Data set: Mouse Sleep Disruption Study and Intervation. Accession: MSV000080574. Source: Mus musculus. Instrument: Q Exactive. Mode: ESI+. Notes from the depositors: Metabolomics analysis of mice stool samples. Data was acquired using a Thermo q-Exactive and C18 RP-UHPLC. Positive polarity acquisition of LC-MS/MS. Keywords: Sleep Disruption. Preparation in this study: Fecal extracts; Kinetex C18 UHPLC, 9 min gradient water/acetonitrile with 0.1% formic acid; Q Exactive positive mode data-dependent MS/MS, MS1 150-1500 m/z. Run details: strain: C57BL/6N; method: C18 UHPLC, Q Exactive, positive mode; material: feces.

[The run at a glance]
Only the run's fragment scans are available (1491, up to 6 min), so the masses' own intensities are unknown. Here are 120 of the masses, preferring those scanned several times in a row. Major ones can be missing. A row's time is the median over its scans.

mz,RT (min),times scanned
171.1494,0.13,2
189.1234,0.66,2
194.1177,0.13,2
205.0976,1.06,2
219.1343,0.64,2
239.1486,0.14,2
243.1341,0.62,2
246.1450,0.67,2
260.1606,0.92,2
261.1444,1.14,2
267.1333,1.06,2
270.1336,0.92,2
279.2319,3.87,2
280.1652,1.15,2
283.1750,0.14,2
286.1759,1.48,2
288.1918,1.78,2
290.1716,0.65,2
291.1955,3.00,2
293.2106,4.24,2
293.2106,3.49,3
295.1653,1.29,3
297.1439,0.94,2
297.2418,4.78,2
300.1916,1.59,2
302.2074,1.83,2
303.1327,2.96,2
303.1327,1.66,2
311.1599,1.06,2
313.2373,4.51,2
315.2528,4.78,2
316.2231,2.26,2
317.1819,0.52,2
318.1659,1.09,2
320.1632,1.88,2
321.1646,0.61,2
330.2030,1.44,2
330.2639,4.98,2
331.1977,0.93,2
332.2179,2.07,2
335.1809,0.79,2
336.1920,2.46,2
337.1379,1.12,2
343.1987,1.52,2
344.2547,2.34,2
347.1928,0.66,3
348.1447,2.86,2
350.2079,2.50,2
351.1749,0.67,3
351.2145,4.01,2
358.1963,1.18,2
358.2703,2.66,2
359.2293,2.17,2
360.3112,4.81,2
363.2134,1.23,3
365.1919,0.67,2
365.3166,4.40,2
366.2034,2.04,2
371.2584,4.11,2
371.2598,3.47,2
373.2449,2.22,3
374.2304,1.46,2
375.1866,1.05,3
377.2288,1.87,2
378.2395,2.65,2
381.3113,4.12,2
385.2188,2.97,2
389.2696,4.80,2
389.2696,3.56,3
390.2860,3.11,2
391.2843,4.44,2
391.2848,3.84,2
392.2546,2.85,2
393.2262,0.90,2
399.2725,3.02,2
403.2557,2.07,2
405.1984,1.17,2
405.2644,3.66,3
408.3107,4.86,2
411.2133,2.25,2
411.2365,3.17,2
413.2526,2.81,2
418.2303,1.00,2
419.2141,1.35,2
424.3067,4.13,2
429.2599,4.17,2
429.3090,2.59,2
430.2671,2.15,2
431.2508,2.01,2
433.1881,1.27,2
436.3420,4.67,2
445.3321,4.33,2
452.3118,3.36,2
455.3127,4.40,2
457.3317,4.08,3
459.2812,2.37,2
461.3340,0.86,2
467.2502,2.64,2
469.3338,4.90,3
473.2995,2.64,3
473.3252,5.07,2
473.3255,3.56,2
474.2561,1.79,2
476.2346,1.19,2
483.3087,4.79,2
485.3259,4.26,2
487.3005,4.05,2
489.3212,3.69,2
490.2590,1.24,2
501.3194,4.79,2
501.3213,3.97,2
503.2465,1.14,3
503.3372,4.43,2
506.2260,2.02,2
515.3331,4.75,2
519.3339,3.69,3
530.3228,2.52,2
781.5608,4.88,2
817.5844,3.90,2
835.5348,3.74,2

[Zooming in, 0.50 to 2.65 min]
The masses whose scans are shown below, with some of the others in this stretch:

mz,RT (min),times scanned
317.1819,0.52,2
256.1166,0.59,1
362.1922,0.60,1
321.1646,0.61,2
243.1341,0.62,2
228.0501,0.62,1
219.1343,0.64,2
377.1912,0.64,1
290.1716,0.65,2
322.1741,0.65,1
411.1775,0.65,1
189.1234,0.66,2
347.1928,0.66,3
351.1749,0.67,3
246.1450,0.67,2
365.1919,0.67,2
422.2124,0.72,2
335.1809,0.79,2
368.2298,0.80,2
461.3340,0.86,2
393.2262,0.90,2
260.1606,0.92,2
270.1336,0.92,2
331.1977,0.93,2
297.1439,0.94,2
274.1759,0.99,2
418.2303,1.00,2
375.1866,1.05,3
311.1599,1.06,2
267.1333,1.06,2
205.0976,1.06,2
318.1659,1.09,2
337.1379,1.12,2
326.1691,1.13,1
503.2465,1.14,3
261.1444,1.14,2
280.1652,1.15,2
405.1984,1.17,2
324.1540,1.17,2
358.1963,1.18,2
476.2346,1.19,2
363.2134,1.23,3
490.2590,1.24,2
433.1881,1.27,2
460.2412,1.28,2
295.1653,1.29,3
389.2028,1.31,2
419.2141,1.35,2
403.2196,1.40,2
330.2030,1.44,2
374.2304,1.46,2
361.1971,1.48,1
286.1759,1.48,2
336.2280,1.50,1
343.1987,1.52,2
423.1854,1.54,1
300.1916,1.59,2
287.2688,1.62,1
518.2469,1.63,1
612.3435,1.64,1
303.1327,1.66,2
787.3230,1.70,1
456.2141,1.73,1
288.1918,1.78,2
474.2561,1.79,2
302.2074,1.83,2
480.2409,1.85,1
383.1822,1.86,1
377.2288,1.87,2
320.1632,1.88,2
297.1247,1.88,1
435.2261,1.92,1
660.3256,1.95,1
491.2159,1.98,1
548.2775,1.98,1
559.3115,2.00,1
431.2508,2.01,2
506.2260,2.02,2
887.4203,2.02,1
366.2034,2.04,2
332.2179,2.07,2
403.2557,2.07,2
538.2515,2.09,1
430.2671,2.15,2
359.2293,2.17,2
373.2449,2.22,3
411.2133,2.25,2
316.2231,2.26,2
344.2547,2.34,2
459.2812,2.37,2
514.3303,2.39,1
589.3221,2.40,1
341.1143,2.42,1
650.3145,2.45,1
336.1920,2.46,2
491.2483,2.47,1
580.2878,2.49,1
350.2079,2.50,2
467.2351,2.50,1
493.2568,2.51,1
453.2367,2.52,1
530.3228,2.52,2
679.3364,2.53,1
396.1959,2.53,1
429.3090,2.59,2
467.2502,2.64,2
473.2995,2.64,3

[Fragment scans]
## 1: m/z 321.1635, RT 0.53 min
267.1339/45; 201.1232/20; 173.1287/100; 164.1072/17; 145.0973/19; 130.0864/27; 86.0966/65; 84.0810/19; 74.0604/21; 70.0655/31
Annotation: Ion formula probably C13H25N2O7+. This scan alone may not settle the call. Estimated probability 0.72.
Peak formulas, by exact mass:
70.0655: C4H8N+
74.0604: C3H8NO+
84.0810: C5H10N+
86.0966: C5H12N+
145.0973: C6H13N2O2+
164.1072: C10H14NO+
173.1287: C8H17N2O2+
201.1232: C9H17N2O3+
267.1339: C13H19N2O4+ loss of 3 H2O

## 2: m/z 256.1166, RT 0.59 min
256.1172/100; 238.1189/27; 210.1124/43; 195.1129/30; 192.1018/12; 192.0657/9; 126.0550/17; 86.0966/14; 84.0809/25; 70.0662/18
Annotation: Ion formula probably C12H18NO5+. This scan alone may not settle the call. Estimated probability 0.64.
Peak formulas, by exact mass:
70.0662: C4H8N+
84.0809: C5H10N+
86.0966: C5H12N+
126.0550: C6H8NO2+
192.0657: C10H10NO3+
192.1018: C11H14NO2+ loss of CH2O2 + H2O
210.1124: C11H16NO3+ loss of CH2O2
256.1172: C12H18NO5+ (precursor)

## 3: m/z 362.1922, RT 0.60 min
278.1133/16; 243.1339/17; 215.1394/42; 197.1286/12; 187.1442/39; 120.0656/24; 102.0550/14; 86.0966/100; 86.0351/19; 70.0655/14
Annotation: Ion C15H28N3O7+, likely [M+H]+ of C15H27N3O7; structure open. Estimated probability 0.99. Likely class: Polypeptides.
Possible structures for C15H27N3O7 [M+H]+ (probability):
Leu-Glu-Thr, CC(C)CC(N)C(=O)NC(CCC(=O)O)C(=O)NC(C(=O)O)C(C)O, p=9%
Ile-Glu-Thr, CCC(C)C(N)C(=O)NC(CCC(=O)O)C(=O)NC(C(=O)O)C(C)O, p=5%
Leu-Thr-Glu, CC(C)CC(N)C(=O)NC(C(=O)NC(CCC(=O)O)C(=O)O)C(C)O, p=4%
none of these, p=82%
Peak formulas, by exact mass:
70.0655: C4H8N+
86.0966: C5H12N+
102.0550: C4H8NO2+
187.1442: C9H19N2O2+
197.1286: C10H17N2O2+
215.1394: C10H19N2O3+
243.1339: C11H19N2O4+
278.1133: C13H16N3O4+

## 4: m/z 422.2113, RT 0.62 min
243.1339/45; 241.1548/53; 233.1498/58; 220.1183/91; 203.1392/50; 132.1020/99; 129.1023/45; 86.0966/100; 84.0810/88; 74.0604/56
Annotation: Small ions: 86.0966 C5H12N+, 84.0810 C5H10N+, 74.0604 C3H8NO+.

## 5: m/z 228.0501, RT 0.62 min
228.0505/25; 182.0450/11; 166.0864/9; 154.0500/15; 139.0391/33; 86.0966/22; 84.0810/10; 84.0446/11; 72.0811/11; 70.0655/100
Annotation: Ion formula C9H10NO6+; adduct and structure open.

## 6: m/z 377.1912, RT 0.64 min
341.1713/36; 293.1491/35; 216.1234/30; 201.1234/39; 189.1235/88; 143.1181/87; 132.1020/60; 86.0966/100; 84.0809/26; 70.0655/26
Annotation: Ion C16H29N2O8+, likely [M+H]+ of C16H28N2O8; structure open. Estimated probability 0.88. Likely class: Carboxylic acids and derivatives.
Peak formulas, by exact mass:
70.0655: C4H8N+
84.0809: C5H10N+
86.0966: C5H12N+
132.1020: C6H14NO2+
143.1181: C7H15N2O+
189.1235: C8H17N2O3+
201.1234: C9H17N2O3+
216.1234: C10H18NO4+
293.1491: C15H21N2O4+
341.1713: C16H25N2O6+ loss of 2 H2O

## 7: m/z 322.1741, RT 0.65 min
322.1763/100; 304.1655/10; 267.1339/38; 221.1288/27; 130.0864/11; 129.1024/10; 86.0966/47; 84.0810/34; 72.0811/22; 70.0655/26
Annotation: Ion C16H24N3O4+, likely [M+H]+ of C16H23N3O4; structure open. Estimated probability 0.73.
Peak formulas, by exact mass:
70.0655: C4H8N+
72.0811: C4H10N+
84.0810: C5H10N+
86.0966: C5H12N+
129.1024: C6H13N2O+
221.1288: C12H17N2O2+
267.1339: C13H19N2O4+ loss of C3H5N
304.1655: C16H22N3O3+ loss of H2O
322.1763: C16H24N3O4+ (precursor)

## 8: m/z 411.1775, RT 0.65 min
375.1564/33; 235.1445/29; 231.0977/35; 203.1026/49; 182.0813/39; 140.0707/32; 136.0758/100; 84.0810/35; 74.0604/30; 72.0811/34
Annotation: Ion formula probably C19H27N2O8+. This scan alone may not settle the call. Estimated probability 0.70.
Possible structures for C19H26N2O8 [M+H]+ (probability):
O=C(O)C1CCCN1C(=O)C(Cc1ccc(O)cc1)NCC1(O)OCC(O)C1O (in silico), p=11%
none of these, p=89%
Peak formulas, by exact mass:
72.0811: C4H10N+
74.0604: C3H8NO+
84.0810: C5H10N+
136.0758: C8H10NO+
140.0707: C7H10NO2+
182.0813: C9H12NO3+
203.1026: C8H15N2O4+
231.0977: C9H15N2O5+
235.1445: C13H19N2O2+
375.1564: C19H23N2O6+ loss of 2 H2O

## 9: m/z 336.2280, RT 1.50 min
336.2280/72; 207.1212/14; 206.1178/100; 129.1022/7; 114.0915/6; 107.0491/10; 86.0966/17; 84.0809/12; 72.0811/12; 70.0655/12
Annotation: Ion C18H30N3O3+, likely [M+H]+ of C18H29N3O3; structure open. Estimated probability 0.76.
Possible structures for C18H29N3O3 [M+H]+ (probability):
CC(=O)NCCCCNCCCNC(=O)CCc1ccc(O)cc1 (in silico), p=15%
CC(=O)NCCCNCCCCNC(=O)CCc1ccc(O)cc1 (in silico), p=3%
none of these, p=82%
Peak formulas, by exact mass:
70.0655: C4H8N+
72.0811: C4H10N+
84.0809: C5H10N+
86.0966: C5H12N+
107.0491: C7H7O+
114.0915: C6H12NO+
129.1022: C6H13N2O+
206.1178: C12H16NO2+
336.2280: C18H30N3O3+ (precursor)

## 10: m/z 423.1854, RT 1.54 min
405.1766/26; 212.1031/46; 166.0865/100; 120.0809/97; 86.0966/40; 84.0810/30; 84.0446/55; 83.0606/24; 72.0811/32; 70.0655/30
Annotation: Ion C19H27N4O7+, likely [M+H]+ of C19H26N4O7; structure open. Estimated probability 1.00.
Possible structures for C19H26N4O7 [M+H]+ (probability):
Gln-Glu-Phe, NC(=O)CCC(N)C(=O)NC(CCC(=O)O)C(=O)NC(Cc1ccccc1)C(=O)O, p=27%
Glu-Gln-Phe, NC(=O)CCC(NC(=O)C(N)CCC(=O)O)C(=O)NC(Cc1ccccc1)C(=O)O, p=10%
none of these, p=63%
Peak formulas, by exact mass:
70.0655: C4H8N+
72.0811: C4H10N+
83.0606: C4H7N2+
84.0446: C4H6NO+
84.0810: C5H10N+
86.0966: C5H12N+
166.0865: C9H12NO2+
212.1031: C9H14N3O3+
405.1766: C19H25N4O6+ loss of H2O

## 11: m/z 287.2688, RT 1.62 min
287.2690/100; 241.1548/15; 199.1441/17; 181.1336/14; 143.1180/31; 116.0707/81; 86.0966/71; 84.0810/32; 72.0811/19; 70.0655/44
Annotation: Ion formula probably C16H35N2O2+. Estimated probability 0.69.
Peak formulas, by exact mass:
70.0655: C4H8N+
72.0811: C4H10N+
84.0810: C5H10N+
86.0966: C5H12N+
116.0707: C5H10NO2+
143.1180: C7H15N2O+
287.2690: C16H35N2O2+ (precursor)

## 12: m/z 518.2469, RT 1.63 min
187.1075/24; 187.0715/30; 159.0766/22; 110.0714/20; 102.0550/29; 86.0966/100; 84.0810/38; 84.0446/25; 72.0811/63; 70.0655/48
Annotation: Ion formula probably C21H36N5O10+. This scan alone may not settle the call. Estimated probability 0.71.
Peak formulas, by exact mass:
70.0655: C4H8N+
72.0811: C4H10N+
84.0446: C4H6NO+
84.0810: C5H10N+
86.0966: C5H12N+
102.0550: C4H8NO2+
110.0714: C5H8N3+
159.0766: C6H11N2O3+
187.0715: C7H11N2O4+
187.1075: C8H15N2O3+

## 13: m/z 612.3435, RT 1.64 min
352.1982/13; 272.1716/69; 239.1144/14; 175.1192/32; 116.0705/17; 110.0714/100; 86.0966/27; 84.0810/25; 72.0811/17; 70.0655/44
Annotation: Small ions: 116.0705 C5H10NO2+, 86.0966 C5H12N+, 84.0810 C5H10N+, 72.0811 C4H10N+, 70.0655 C4H8N+.

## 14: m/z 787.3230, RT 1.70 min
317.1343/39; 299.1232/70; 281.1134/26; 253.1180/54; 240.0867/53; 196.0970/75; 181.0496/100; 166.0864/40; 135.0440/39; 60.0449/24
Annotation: Small ions: 60.0449 C2H6NO+.

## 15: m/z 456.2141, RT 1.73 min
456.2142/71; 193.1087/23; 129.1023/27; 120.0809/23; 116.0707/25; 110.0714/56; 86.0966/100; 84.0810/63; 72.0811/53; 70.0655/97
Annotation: Candidate ion formulas, none certain: C24H30N3O6+, score 0.17. Small ions: 116.0707 C5H10NO2+, 86.0966 C5H12N+, 84.0810 C5H10N+, 72.0811 C4H10N+, 70.0655 C4H8N+.

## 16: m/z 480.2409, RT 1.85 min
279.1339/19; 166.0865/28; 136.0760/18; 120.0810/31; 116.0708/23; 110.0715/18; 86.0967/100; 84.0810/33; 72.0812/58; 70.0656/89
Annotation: Small ions: 136.0760 C8H10NO+, 116.0708 C5H10NO2+, 86.0967 C5H12N+, 84.0810 C5H10N+, 72.0812 C4H10N+, 70.0656 C4H8N+.

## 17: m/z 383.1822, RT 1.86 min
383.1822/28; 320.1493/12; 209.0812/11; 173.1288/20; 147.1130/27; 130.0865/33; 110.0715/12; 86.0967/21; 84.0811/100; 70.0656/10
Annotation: Ion formula probably C18H27N2O7+. Estimated probability 0.50.
Peak formulas, by exact mass:
70.0656: C4H8N+
84.0811: C5H10N+
86.0967: C5H12N+
147.1130: C6H15N2O2+
173.1288: C8H17N2O2+
209.0812: C11H13O4+
320.1493: C17H22NO5+ loss of CH5NO2
383.1822: C18H27N2O7+ (precursor)

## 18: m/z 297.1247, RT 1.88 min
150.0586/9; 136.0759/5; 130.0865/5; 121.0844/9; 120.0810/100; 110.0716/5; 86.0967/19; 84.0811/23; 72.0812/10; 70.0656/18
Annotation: [M+H]+ of C14H20N2O3S; probably H-Phe-Met-OH, CSCCC(NC(=O)C(N)Cc1ccccc1)C(=O)O or a near isomer. Estimated probability 0.75. Likely class: Carboxylic acids and derivatives.
Peak formulas, by exact mass:
70.0656: C4H8N+
72.0812: C4H10N+
84.0811: C5H10N+
86.0967: C5H12N+
136.0759: C8H10NO+
150.0586: C5H12NO2S+

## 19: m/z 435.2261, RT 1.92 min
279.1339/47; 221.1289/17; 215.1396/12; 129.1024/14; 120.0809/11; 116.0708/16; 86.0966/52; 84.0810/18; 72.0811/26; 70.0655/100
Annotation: Small ions: 129.1024 C6H13N2O+, 116.0708 C5H10NO2+, 86.0966 C5H12N+, 84.0810 C5H10N+, 72.0811 C4H10N+, 70.0655 C4H8N+.

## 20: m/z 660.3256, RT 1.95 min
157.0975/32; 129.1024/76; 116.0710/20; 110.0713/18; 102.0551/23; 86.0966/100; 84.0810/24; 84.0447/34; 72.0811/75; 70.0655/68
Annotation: Small ions: 157.0975 C7H13N2O2+, 129.1024 C6H13N2O+, 116.0710 C5H10NO2+, 110.0713 C5H8N3+, 102.0551 C4H8NO2+, 86.0966 C5H12N+, 84.0810 C5H10N+, 84.0447 C4H6NO+, 72.0811 C4H10N+, 70.0655 C4H8N+.

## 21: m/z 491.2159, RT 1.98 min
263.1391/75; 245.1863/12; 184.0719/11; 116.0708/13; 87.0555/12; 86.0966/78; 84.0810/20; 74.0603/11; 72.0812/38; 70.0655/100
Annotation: Small ions: 116.0708 C5H10NO2+, 87.0555 C3H7N2O+, 86.0966 C5H12N+, 84.0810 C5H10N+, 74.0603 C3H8NO+, 72.0812 C4H10N+, 70.0655 C4H8N+.

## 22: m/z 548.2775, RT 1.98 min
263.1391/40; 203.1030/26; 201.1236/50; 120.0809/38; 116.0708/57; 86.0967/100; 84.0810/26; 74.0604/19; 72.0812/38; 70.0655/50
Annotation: Small ions: 116.0708 C5H10NO2+, 86.0967 C5H12N+, 84.0810 C5H10N+, 74.0604 C3H8NO+, 72.0812 C4H10N+, 70.0655 C4H8N+.

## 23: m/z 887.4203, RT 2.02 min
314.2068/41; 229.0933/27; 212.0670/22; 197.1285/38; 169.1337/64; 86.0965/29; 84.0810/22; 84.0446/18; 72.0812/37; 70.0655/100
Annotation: Small ions: 86.0965 C5H12N+, 84.0810 C5H10N+, 84.0446 C4H6NO+, 72.0812 C4H10N+, 70.0655 C4H8N+.

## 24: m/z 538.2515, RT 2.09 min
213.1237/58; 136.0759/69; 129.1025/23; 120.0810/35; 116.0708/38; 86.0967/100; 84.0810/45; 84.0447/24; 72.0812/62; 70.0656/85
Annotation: Small ions: 136.0759 C8H10NO+, 129.1025 C6H13N2O+, 116.0708 C5H10NO2+, 86.0967 C5H12N+, 84.0810 C5H10N+, 84.0447 C4H6NO+, 72.0812 C4H10N+, 70.0656 C4H8N+.

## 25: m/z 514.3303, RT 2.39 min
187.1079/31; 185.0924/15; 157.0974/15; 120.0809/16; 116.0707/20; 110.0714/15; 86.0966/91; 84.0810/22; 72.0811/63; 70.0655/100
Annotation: Small ions: 157.0974 C7H13N2O2+, 116.0707 C5H10NO2+, 86.0966 C5H12N+, 84.0810 C5H10N+, 72.0811 C4H10N+, 70.0655 C4H8N+.

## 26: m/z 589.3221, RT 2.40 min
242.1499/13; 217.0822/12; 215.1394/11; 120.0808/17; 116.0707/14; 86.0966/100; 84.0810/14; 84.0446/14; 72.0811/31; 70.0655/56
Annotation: Small ions: 116.0707 C5H10NO2+, 86.0966 C5H12N+, 84.0810 C5H10N+, 84.0446 C4H6NO+, 72.0811 C4H10N+, 70.0655 C4H8N+.

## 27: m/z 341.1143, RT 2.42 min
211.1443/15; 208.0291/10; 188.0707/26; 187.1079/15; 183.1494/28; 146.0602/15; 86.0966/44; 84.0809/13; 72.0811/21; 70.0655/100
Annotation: Ion formula probably C18H17N2O5+. Estimated probability 0.70.
Peak formulas, by exact mass:
70.0655: C4H8N+
72.0811: C4H10N+
84.0809: C5H10N+
146.0602: C9H8NO+
188.0707: C11H10NO2+

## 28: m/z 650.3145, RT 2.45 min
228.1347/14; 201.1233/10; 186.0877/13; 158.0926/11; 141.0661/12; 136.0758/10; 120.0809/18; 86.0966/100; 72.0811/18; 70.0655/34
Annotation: Candidate ion formulas, none certain: C28H48N3O14+, score 0.15. Small ions: 141.0661 C6H9N2O2+, 86.0966 C5H12N+, 72.0811 C4H10N+, 70.0655 C4H8N+.

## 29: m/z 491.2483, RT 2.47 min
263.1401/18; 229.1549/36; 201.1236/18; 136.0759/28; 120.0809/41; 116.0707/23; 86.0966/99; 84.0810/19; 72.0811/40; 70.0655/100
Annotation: Ion C24H35N4O7+, likely [M+H]+ of C24H34N4O7; structure open. Estimated probability 0.85.
Possible structures for C24H34N4O7 [M+H]+ (probability):
CCC(C)C(NC(=O)C(N)CC(=O)O)C(=O)N1CCCC1C(=O)NC(Cc1ccccc1)C(=O)O, p=7%
CC(C)CC(N)C(=O)NC(CC(=O)O)C(=O)N1CCCC1C(=O)NC(Cc1ccccc1)C(=O)O (in silico), p=3%
none of these, p=90%
Peak formulas, by exact mass:
70.0655: C4H8N+
72.0811: C4H10N+
84.0810: C5H10N+
86.0966: C5H12N+
116.0707: C5H10NO2+
136.0759: C8H10NO+
201.1236: C9H17N2O3+
229.1549: C11H21N2O3+
263.1401: C14H19N2O3+

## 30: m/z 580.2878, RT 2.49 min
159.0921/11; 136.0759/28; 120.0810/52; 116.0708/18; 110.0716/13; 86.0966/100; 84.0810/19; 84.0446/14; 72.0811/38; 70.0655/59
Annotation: Small ions: 159.0921 C10H11N2+, 136.0759 C8H10NO+, 116.0708 C5H10NO2+, 86.0966 C5H12N+, 84.0810 C5H10N+, 84.0446 C4H6NO+, 72.0811 C4H10N+, 70.0655 C4H8N+.

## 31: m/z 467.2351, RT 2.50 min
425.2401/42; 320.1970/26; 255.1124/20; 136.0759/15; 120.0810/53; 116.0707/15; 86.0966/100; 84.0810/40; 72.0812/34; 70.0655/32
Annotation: Small ions: 136.0759 C8H10NO+, 116.0707 C5H10NO2+, 86.0966 C5H12N+, 84.0810 C5H10N+, 72.0812 C4H10N+, 70.0655 C4H8N+.

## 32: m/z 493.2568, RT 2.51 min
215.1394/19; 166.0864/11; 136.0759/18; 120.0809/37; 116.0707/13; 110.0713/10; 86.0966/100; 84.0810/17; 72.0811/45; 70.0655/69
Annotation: Ion formula probably C24H35N4O7+. What was isolated is the M+2 isotope of that ion. Estimated probability 0.59.

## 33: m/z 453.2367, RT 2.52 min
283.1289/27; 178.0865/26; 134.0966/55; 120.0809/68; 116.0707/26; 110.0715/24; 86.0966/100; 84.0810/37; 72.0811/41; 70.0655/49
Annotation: Small ions: 134.0966 C9H12N+, 116.0707 C5H10NO2+, 86.0966 C5H12N+, 84.0810 C5H10N+, 72.0811 C4H10N+, 70.0655 C4H8N+.

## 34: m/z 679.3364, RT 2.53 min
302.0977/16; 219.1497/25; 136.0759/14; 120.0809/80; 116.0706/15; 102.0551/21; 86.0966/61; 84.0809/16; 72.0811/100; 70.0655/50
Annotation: Small ions: 136.0759 C8H10NO+, 116.0706 C5H10NO2+, 102.0551 C4H8NO2+, 86.0966 C5H12N+, 84.0809 C5H10N+, 72.0811 C4H10N+, 70.0655 C4H8N+.

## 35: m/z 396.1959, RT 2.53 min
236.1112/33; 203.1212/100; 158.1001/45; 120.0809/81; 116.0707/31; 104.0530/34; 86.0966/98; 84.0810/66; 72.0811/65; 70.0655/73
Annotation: Candidate ion formulas, none certain: C19H30N3O4S+, score 0.11. Small ions: 116.0707 C5H10NO2+, 86.0966 C5H12N+, 84.0810 C5H10N+, 72.0811 C4H10N+, 70.0655 C4H8N+.

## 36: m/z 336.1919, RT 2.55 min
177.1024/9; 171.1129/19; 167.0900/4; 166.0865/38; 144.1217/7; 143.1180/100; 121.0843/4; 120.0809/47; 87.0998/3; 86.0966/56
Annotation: [M+H]+ of C17H25N3O4; a weak lead is Gly-Leu-Phe, CC(C)CC(NC(=O)CN)C(=O)NC(Cc1ccccc1)C(=O)O or something close to it. Estimated probability 0.52.
Possible structures for C17H25N3O4 [M+H]+ (probability):
Gly-Leu-Phe, CC(C)CC(NC(=O)CN)C(=O)NC(Cc1ccccc1)C(=O)O, p=29%
Gly-Phe-Leu, CC(C)CC(NC(=O)C(Cc1ccccc1)NC(=O)CN)C(=O)O, p=5%
Gly-Phe-Ile, CCC(C)C(NC(=O)C(Cc1ccccc1)NC(=O)CN)C(=O)O, p=5%
Gly-Ile-Phe, CCC(C)C(NC(=O)CN)C(=O)NC(Cc1ccccc1)C(=O)O, p=5%
none of these, p=56%
Peak formulas, by exact mass:
86.0966: C5H12N+
143.1180: C7H15N2O+
166.0865: C9H12NO2+
171.1129: C8H15N2O2+
177.1024: C10H13N2O+

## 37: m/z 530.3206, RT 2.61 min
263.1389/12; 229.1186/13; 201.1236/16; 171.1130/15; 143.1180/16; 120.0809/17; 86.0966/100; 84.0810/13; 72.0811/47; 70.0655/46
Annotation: Small ions: 143.1180 C7H15N2O+, 86.0966 C5H12N+, 84.0810 C5H10N+, 72.0811 C4H10N+, 70.0655 C4H8N+.

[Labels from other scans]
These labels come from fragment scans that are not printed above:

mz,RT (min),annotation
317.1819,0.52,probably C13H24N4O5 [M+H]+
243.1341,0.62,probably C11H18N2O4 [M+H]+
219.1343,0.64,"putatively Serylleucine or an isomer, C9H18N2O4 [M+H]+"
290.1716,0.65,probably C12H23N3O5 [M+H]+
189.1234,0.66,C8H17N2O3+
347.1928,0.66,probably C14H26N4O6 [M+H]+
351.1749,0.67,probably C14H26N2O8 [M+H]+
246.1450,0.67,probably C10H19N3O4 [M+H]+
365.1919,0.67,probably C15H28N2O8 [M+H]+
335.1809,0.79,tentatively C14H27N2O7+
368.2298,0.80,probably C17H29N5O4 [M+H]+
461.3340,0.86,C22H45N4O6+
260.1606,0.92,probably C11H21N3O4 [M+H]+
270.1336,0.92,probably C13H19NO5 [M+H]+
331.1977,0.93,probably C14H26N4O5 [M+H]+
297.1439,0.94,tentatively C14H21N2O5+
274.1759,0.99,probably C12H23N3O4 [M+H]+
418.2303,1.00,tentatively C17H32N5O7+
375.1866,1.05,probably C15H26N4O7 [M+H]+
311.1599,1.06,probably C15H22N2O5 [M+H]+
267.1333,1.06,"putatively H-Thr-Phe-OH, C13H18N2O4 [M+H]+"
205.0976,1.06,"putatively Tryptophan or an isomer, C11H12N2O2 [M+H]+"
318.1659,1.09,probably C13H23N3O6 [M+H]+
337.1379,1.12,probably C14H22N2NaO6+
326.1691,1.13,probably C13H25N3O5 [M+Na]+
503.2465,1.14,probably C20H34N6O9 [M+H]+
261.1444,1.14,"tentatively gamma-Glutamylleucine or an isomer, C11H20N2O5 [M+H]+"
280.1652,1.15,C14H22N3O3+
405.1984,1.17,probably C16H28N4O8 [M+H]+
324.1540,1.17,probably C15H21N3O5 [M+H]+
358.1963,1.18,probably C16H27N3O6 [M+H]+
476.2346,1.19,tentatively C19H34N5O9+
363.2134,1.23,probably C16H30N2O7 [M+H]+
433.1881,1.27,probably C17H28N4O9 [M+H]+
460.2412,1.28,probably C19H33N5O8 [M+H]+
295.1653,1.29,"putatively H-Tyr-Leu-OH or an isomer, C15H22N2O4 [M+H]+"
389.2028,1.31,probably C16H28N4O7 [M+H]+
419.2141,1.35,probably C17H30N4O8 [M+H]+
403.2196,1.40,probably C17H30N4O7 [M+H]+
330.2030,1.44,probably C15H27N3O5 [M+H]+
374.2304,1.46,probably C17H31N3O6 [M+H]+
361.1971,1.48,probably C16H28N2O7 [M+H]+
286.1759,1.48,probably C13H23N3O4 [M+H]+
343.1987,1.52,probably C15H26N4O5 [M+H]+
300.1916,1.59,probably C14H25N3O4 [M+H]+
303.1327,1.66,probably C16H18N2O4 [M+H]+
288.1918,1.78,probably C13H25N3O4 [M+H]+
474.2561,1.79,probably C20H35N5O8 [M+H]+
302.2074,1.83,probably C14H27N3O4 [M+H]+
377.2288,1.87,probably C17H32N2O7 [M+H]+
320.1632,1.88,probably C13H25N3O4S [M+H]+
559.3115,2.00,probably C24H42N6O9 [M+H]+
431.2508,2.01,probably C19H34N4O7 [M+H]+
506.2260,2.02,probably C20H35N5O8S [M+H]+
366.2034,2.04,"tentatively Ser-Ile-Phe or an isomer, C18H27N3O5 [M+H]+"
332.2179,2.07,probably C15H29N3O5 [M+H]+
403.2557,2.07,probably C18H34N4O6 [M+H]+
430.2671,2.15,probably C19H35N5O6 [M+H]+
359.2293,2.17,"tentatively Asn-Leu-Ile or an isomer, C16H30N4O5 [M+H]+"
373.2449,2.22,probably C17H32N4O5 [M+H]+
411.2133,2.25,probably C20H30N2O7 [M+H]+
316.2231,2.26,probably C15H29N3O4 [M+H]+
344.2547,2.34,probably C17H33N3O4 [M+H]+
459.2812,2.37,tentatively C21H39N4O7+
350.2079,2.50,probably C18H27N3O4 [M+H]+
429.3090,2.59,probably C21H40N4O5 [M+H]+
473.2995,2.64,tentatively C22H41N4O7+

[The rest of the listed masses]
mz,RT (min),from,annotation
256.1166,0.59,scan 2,tentatively C12H18NO5+
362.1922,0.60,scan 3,probably C15H27N3O7 [M+H]+
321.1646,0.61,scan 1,tentatively C13H25N2O7+
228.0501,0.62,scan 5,probably C9H10NO6+
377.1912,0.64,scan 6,probably C16H28N2O8 [M+H]+
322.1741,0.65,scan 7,probably C16H23N3O4 [M+H]+
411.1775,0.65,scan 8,tentatively C19H27N2O8+
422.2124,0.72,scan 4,unknown
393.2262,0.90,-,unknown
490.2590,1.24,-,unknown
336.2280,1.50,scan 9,probably C18H29N3O3 [M+H]+
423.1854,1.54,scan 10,probably C19H26N4O7 [M+H]+
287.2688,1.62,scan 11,tentatively C16H35N2O2+
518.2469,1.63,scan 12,tentatively C21H36N5O10+
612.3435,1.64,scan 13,unknown
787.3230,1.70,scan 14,unknown
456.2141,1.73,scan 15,unknown
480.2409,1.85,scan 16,unknown
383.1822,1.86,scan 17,tentatively C18H27N2O7+
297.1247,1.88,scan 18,"likely H-Phe-Met-OH or an isomer, C14H20N2O3S [M+H]+"
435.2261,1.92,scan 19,unknown
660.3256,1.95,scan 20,unknown
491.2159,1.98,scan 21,unknown
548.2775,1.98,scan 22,unknown
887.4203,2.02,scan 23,unknown
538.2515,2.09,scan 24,unknown
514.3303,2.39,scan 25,unknown
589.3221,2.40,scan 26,unknown
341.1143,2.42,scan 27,tentatively C18H17N2O5+
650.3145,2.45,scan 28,unknown
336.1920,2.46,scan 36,"tentatively Gly-Leu-Phe or an isomer, C17H25N3O4 [M+H]+"
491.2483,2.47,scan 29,probably C24H34N4O7 [M+H]+
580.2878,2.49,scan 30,unknown
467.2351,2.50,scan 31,unknown
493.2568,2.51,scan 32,perhaps an isotope peak of C24H35N4O7+
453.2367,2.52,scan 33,unknown
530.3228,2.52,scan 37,unknown
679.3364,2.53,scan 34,unknown
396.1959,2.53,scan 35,unknown
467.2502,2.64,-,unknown